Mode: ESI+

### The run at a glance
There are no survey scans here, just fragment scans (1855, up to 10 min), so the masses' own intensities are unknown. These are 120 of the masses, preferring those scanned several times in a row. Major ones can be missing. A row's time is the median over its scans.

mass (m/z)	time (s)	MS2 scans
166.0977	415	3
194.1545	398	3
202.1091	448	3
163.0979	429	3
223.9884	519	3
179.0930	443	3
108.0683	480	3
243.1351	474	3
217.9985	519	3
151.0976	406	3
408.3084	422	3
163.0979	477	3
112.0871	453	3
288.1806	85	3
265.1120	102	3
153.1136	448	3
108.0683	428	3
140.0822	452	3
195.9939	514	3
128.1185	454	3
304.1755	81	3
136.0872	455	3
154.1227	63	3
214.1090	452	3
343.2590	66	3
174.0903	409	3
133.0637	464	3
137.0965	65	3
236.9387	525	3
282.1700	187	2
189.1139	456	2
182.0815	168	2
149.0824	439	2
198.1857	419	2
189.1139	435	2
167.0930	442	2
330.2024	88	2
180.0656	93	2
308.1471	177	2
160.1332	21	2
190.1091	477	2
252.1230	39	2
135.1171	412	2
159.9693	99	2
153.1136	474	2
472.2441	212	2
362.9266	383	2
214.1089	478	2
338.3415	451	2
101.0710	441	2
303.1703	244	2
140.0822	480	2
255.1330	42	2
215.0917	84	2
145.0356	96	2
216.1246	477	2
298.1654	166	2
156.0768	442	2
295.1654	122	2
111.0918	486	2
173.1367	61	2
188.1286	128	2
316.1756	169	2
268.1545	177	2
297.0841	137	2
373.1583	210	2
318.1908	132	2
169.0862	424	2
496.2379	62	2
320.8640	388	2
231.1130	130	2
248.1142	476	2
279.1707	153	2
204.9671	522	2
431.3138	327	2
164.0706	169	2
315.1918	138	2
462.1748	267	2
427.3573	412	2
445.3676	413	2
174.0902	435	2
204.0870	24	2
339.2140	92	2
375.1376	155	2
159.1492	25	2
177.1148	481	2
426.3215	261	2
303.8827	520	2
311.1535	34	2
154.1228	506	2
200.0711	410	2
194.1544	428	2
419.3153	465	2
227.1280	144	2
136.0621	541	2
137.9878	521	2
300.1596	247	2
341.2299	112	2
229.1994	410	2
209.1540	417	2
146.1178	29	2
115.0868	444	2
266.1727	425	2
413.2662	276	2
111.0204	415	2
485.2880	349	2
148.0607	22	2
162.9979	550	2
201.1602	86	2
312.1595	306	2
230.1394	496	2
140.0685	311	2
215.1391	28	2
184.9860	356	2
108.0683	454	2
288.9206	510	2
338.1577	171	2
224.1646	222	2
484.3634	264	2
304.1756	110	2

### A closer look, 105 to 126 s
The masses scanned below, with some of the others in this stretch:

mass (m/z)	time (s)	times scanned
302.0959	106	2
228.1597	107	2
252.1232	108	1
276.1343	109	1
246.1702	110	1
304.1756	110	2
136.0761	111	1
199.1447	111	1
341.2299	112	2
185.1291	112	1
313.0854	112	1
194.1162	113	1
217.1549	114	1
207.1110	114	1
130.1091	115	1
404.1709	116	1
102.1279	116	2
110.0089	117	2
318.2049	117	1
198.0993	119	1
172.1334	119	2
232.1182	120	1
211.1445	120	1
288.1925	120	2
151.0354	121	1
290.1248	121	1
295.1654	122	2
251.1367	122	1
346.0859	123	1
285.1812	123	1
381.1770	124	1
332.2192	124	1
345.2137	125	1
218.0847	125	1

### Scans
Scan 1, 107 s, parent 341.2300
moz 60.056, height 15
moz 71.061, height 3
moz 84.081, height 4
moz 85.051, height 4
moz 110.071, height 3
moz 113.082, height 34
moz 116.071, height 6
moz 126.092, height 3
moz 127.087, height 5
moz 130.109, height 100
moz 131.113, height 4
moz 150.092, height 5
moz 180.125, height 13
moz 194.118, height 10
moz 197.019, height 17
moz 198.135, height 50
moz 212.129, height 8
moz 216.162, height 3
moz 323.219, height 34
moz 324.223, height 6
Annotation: Tentative composition C15H29N6O3+.
Peak formulas, by exact mass:
- 323.219 C15H27N6O2+ (H2O lost)
- 212.129 C11H18NO3+
- 198.135 C8H16N5O+
- 194.118 C11H16NO2+
- 180.125 C8H14N5+
- 150.092 C9H12NO+
- 127.087 C6H11N2O+
- 116.071 C5H10NO2+
- 113.082 C4H9N4+

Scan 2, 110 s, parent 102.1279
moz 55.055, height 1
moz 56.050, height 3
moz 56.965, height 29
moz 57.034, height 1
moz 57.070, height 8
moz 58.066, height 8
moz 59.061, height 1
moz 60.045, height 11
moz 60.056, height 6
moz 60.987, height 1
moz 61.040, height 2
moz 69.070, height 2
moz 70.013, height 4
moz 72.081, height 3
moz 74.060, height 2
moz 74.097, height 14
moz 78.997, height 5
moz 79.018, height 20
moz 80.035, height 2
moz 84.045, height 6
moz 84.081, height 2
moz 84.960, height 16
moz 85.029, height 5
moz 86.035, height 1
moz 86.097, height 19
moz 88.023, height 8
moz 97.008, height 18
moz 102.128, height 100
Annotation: Likely formula C6H15N ([M+H]+, ion C6H16N+).

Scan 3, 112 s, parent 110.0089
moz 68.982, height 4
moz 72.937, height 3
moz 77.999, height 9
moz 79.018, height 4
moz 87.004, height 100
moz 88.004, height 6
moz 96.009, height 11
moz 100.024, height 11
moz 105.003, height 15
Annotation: Reads as magnesium adduct ion (MgC3H4NO2+).

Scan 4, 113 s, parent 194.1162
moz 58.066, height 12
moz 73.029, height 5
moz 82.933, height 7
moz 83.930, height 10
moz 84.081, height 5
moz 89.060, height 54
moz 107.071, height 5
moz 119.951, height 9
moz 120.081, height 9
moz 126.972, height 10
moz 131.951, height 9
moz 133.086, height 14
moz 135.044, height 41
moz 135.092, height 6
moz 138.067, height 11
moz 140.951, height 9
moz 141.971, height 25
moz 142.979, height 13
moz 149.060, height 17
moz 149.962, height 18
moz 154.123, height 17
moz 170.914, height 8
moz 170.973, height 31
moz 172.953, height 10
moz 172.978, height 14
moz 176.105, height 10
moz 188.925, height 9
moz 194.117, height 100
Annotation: Precursor loses H2O to 176.105. Low-mass fragments fit 154.123 C9H16NO+, 138.067 C6H8N3O+, 135.092 C8H11N2+, 133.086 C6H13O3+, 120.081 C8H10N+, 89.060 C4H9O2+, 84.081 C5H10N+, 73.029 C3H5O2+, 58.066 C3H8N+.

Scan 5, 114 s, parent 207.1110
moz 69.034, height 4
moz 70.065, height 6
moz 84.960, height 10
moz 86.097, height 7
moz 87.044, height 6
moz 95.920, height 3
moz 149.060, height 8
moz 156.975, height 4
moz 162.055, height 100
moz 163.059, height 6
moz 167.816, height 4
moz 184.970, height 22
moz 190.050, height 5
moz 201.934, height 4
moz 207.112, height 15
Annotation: Low-mass fragments fit 87.044 C4H7O2+, 86.097 C5H12N+, 70.065 C4H8N+.

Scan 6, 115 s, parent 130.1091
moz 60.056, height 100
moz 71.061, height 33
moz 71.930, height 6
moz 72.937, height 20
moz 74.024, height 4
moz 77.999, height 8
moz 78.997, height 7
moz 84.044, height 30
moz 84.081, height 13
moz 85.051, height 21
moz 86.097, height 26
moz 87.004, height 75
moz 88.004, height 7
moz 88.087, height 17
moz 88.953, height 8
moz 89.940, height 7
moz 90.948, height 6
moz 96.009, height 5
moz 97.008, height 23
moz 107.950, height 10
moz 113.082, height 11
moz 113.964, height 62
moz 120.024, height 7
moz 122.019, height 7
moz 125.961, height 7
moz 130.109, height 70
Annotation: Likely formula C4H11N5 ([M+H]+, ion C4H12N5+).

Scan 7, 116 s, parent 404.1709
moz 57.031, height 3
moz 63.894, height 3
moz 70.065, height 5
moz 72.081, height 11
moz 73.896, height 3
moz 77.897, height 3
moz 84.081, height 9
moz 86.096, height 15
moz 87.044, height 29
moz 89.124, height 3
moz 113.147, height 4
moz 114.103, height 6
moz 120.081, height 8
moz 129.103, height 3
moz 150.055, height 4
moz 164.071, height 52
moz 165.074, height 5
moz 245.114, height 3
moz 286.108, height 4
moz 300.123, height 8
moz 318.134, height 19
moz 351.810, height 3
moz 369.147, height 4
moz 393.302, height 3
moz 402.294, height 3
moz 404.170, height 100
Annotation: Tentative formulas, best first: C21H26NO7+, score 0.71. If C21H26NO7+: fragment formulas: 318.134 C17H20NO5+, 300.123 C17H18NO4+, 286.108 C16H16NO4+, 164.071 C9H10NO2+, 150.055 C8H8NO2+, 87.044 C4H7O2+.

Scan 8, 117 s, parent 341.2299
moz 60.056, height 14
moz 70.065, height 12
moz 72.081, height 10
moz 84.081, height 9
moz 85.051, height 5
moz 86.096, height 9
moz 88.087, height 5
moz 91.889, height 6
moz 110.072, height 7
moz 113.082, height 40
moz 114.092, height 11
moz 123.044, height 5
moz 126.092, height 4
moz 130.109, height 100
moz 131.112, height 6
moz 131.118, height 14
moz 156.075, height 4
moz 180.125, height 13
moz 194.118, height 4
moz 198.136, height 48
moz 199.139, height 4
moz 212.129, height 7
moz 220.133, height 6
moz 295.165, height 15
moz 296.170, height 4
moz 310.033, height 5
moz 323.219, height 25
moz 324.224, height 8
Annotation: Tentative composition C15H29N6O3+.
Peak formulas, by exact mass:
- 323.219 C15H27N6O2+ (H2O lost)
- 212.129 C11H18NO3+
- 198.136 C8H16N5O+
- 180.125 C8H14N5+
- 131.118 C6H15N2O+
- 126.092 C7H12NO+
- 123.044 C7H7O2+
- 114.092 C6H12NO+
- 113.082 C4H9N4+
- 110.072 C5H8N3+
- 88.087 C3H10N3+
- 86.096 C5H12N+
- 84.081 C5H10N+
- 72.081 C4H10N+
- 70.065 C4H8N+

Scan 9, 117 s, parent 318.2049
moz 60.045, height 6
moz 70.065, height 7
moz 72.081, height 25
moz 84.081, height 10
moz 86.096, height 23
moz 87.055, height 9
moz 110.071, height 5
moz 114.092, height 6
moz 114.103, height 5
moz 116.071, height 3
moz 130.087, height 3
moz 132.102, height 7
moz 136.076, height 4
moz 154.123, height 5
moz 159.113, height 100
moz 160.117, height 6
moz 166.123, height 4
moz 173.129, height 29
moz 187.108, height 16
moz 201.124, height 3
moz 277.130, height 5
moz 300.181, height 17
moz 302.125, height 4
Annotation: Low-mass fragments fit 132.102 C6H14NO2+, 114.092 C6H12NO+, 87.055 C3H7N2O+, 86.096 C5H12N+, 84.081 C5H10N+, 72.081 C4H10N+, 70.065 C4H8N+, 60.045 C2H6NO+.

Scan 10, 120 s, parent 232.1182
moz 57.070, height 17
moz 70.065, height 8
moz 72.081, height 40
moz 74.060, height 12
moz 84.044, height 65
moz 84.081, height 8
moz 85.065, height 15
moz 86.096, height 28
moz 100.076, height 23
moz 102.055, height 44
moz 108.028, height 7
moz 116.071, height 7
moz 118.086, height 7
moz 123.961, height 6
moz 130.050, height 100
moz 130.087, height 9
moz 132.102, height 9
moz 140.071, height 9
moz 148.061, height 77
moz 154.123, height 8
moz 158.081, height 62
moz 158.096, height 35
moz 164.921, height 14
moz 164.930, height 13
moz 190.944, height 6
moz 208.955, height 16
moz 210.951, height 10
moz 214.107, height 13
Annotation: Likely formula C10H17NO5 ([M+H]+, ion C10H18NO5+). Likely class: Carboxylic acids and derivatives.
Chance of each structure for C10H17NO5 [M+H]+:
- CC(C)CC(=O)NC(CCC(=O)O)C(=O)O (0.19)
- Glu-C5:0, CCCCC(=O)NC(CCC(=O)O)C(=O)O (in silico) (0.06)
- other (0.75)
Peak formulas, by exact mass:
- 214.107 C10H16NO4+ (H2O lost)
- 158.081 C7H12NO3+ (C3H6O2 lost)
- 154.123 C9H16NO+ (CH2O4 lost)
- 148.061 C5H10NO4+ (C5H8O lost)
- 140.071 C7H10NO2+ (C3H8O3 lost)
- 132.102 C6H14NO2+
- 130.087 C6H12NO2+
- 130.050 C5H8NO3+
- 118.086 C5H12NO2+
- 116.071 C5H10NO2+
- 102.055 C4H8NO2+
- 100.076 C5H10NO+
- 86.096 C5H12N+
- 85.065 C5H9O+
- 84.081 C5H10N+
- 84.044 C4H6NO+
- 74.060 C3H8NO+
- 72.081 C4H10N+
- 70.065 C4H8N+
- 57.070 C4H9+

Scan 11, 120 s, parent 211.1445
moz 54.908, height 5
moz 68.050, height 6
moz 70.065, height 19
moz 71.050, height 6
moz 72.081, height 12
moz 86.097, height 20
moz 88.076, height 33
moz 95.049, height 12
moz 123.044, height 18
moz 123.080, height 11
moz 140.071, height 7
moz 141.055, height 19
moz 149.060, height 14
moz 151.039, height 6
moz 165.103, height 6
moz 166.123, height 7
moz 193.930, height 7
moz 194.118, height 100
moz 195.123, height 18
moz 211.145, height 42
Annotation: Likely formula C11H18N2O2 ([M+H]+, ion C11H19N2O2+).
Peak formulas, by exact mass:
- 211.145 C11H19N2O2+ precursor
- 194.118 C11H16NO2+ (NH3 lost)
- 166.123 C10H16NO+ (CH3NO lost)
- 165.103 C9H13N2O+ (C2H6O lost)
- 140.071 C7H10NO2+ (C4H9N lost)
- 123.080 C8H11O+ (C3H8N2O lost)
- 123.044 C7H7O2+ (C4H12N2 lost)
- 95.049 C6H7O+
- 88.076 C4H10NO+
- 86.097 C5H12N+
- 72.081 C4H10N+
- 71.050 C4H7O+
- 70.065 C4H8N+
- 68.050 C4H6N+

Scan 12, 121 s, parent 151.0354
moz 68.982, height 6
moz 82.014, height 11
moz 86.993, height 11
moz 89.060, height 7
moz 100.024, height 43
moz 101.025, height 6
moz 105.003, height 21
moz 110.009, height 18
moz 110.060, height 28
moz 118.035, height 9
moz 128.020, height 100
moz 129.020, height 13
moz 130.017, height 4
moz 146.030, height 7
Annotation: Reads as magnesium adduct ion (MgC5H7N2O2+). This scan alone may not settle the call.

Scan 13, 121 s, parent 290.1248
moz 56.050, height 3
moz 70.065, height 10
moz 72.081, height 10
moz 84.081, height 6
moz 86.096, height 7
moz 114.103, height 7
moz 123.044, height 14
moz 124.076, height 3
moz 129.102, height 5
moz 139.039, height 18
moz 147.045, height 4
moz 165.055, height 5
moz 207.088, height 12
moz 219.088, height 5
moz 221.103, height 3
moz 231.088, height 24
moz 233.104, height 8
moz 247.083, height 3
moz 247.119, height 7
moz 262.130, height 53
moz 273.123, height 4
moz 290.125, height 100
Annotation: Tentative composition C13H16N5O3+.
Peak formulas, by exact mass:
- 290.125 C13H16N5O3+ precursor
- 262.130 C12H16N5O2+ (CO lost)
- 247.119 C12H15N4O2+ (HNCO lost)
- 247.083 C11H11N4O3+ (C2H5N lost)
- 233.104 C11H13N4O2+ (C2H3NO lost)
- 231.088 C11H11N4O2+ (C2H5NO lost)
- 221.103 C10H13N4O2+ (C3H3NO lost)
- 219.088 C10H11N4O2+ (C3H5NO lost)
- 207.088 C9H11N4O2+ (C4H5NO lost)
- 165.055 C9H9O3+
- 147.045 C9H7O2+
- 139.039 C7H7O3+
- 124.076 C7H10NO+
- 123.044 C7H7O2+
- 114.103 C5H12N3+
- 86.096 C5H12N+
- 84.081 C5H10N+
- 72.081 C4H10N+
- 70.065 C4H8N+
- 56.050 C3H6N+

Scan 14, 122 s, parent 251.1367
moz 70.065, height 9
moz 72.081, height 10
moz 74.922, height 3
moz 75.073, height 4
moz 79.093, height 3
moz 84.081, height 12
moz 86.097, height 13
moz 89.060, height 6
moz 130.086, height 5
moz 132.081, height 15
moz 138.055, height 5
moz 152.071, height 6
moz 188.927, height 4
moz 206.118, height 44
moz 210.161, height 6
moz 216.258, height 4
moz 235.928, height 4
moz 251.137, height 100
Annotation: Likely formula C11H20N2O3 ([M+Na]+, ion C11H20N2NaO3+). Likely class: Carboxylic acids and derivatives. Another ion of the same compound would help confirm this.
Peak formulas, by exact mass:
- 251.137 C11H20N2NaO3+ precursor
- 152.071 C8H10NO2+
- 138.055 C7H8NO2+
- 132.081 C9H10N+
- 130.086 C6H12NO2+
- 86.097 C5H12N+
- 84.081 C5H10N+
- 72.081 C4H10N+
- 70.065 C4H8N+

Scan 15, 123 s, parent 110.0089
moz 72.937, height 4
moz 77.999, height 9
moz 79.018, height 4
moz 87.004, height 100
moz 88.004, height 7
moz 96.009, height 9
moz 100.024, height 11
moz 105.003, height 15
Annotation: Reads as magnesium adduct ion (MgC3H4NO2+).

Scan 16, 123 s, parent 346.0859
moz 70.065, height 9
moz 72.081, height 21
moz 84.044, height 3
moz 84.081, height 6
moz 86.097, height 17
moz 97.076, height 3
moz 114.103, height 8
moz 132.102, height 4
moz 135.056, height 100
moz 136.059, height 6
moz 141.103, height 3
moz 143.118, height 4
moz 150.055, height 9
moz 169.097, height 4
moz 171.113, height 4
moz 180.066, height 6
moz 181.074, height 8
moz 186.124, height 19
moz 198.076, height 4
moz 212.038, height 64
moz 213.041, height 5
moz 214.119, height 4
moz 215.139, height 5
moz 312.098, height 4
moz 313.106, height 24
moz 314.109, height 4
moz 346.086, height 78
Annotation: Likely formula C16H15N3O4S ([M+H]+, ion C16H16N3O4S+). Likely class: Benzimidazoles.
Chance of each structure for C16H15N3O4S [M+H]+:
- COc1c(C(=O)O)cnc(CSc2nc3ccc(O)cc3[nH]2)c1C (in silico) (0.19)
- other (0.81)
Peak formulas, by exact mass:
- 346.086 C16H16N3O4S+ precursor
- 313.106 C16H15N3O4+•
- 212.038 C9H10NO3S+
- 180.066 C9H10NO3+
- 150.055 C8H8NO2+
- 135.056 C7H7N2O+
- 84.081 C5H10N+
- 72.081 C4H10N+
- 70.065 C4H8N+

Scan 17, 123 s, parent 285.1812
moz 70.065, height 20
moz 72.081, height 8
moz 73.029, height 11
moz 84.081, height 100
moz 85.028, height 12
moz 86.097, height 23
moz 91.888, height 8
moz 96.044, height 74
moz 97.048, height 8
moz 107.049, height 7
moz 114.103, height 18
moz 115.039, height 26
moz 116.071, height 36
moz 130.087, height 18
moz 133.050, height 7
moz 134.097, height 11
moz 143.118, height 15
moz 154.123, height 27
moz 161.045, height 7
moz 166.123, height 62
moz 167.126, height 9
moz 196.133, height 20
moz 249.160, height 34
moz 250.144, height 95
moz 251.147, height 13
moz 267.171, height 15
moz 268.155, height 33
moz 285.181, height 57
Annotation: Tentative composition C14H25N2O4+.
Peak formulas, by exact mass:
- 285.181 C14H25N2O4+ precursor
- 268.155 C14H22NO4+ (NH3 lost)
- 267.171 C14H23N2O3+ (H2O lost)
- 250.144 C14H20NO3+ (H2O + NH3 lost)
- 249.160 C14H21N2O2+ (2 H2O lost)
- 196.133 C11H18NO2+ (C3H7NO2 lost)
- 166.123 C10H16NO+
- 154.123 C9H16NO+
- 143.118 C7H15N2O+
- 134.097 C9H12N+
- 133.050 C5H9O4+
- 130.087 C6H12NO2+
- 116.071 C5H10NO2+
- 115.039 C5H7O3+
- 107.049 C7H7O+
- 96.044 C5H6NO+
- 86.097 C5H12N+
- 85.028 C4H5O2+
- 84.081 C5H10N+
- 73.029 C3H5O2+
- 72.081 C4H10N+
- 70.065 C4H8N+

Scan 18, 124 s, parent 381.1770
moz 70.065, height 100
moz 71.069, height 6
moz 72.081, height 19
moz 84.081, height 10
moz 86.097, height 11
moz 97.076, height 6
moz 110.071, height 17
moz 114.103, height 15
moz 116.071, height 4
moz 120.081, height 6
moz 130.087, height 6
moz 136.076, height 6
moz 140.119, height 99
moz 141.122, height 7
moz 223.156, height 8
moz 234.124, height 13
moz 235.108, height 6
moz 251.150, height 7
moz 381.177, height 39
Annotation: Tentative formulas, best first: C17H25N4O6+, score 0.50. The first would be C17H24N4O6 as [M+H]+. If C17H25N4O6+: assigned ions: 251.150 C12H19N4O2+, 235.108 C12H15N2O3+, 234.124 C12H16N3O2+, 223.156 C11H19N4O+, 140.119 C7H14N3+, 136.076 C8H10NO+, 130.087 C6H12NO2+, 120.081 C8H10N+, 114.103 C5H12N3+, 110.071 C5H8N3+, 97.076 C5H9N2+, 86.097 C5H12N+, 84.081 C5H10N+, 72.081 C4H10N+, 70.065 C4H8N+.

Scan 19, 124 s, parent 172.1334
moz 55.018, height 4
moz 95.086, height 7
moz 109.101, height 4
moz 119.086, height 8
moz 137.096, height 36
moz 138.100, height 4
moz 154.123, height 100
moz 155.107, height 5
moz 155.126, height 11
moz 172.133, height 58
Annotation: gabapentin, C9H17NO2, [M+H]+, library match (level 2). SMILES NCC1(CC(=O)O)CCCCC1. Class: Organic acids and derivatives > Carboxylic acids and derivatives.
Peak formulas, by exact mass:
- 172.133 C9H18NO2+ precursor
- 155.107 C9H15O2+ (NH3 lost)
- 154.123 C9H16NO+ (H2O lost)
- 137.096 C9H13O+ (H2O + NH3 lost)
- 119.086 C9H11+ (2 H2O + NH3 lost)
- 109.101 C8H13+ (CH5NO2 lost)
- 95.086 C7H11+ (C2H7NO2 lost)
- 55.018 C3H3O+

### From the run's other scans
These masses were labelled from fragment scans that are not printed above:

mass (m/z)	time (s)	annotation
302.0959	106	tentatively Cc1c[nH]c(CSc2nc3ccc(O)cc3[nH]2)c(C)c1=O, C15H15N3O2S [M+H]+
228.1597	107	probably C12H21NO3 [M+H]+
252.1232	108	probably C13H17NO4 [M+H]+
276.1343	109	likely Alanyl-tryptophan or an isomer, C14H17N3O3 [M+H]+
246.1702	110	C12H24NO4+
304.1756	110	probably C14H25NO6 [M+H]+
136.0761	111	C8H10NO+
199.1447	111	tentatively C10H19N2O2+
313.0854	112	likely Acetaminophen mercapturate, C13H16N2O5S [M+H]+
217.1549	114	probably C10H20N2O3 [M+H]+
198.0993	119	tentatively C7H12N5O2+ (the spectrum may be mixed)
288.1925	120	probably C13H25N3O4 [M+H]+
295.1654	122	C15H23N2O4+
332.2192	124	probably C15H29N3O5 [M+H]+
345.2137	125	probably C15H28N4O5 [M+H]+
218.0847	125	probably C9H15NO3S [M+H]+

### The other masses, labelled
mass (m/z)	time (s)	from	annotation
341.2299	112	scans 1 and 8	tentatively C15H29N6O3+
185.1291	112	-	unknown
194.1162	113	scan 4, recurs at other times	unknown (perhaps background, or a peak's tail)
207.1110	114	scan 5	unknown
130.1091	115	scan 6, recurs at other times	probably C4H11N5 [M+H]+ (perhaps background, or a peak's tail)
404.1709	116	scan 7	unknown
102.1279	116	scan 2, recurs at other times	probably C6H15N [M+H]+ (perhaps background, or a peak's tail)
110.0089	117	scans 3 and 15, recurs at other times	probably a magnesium adduct ion (perhaps background, or a peak's tail)
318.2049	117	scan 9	unknown
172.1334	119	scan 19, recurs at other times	putatively gabapentin, C9H17NO2 [M+H]+ (perhaps background, or a peak's tail)
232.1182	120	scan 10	probably C10H17NO5 [M+H]+
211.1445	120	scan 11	probably C11H18N2O2 [M+H]+
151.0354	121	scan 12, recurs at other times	probably a magnesium adduct ion (perhaps background, or a peak's tail)
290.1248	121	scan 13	tentatively C13H16N5O3+
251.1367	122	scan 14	probably C11H20N2O3 [M+Na]+
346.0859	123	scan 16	probably C16H15N3O4S [M+H]+
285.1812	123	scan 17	tentatively C14H25N2O4+
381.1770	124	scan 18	unknown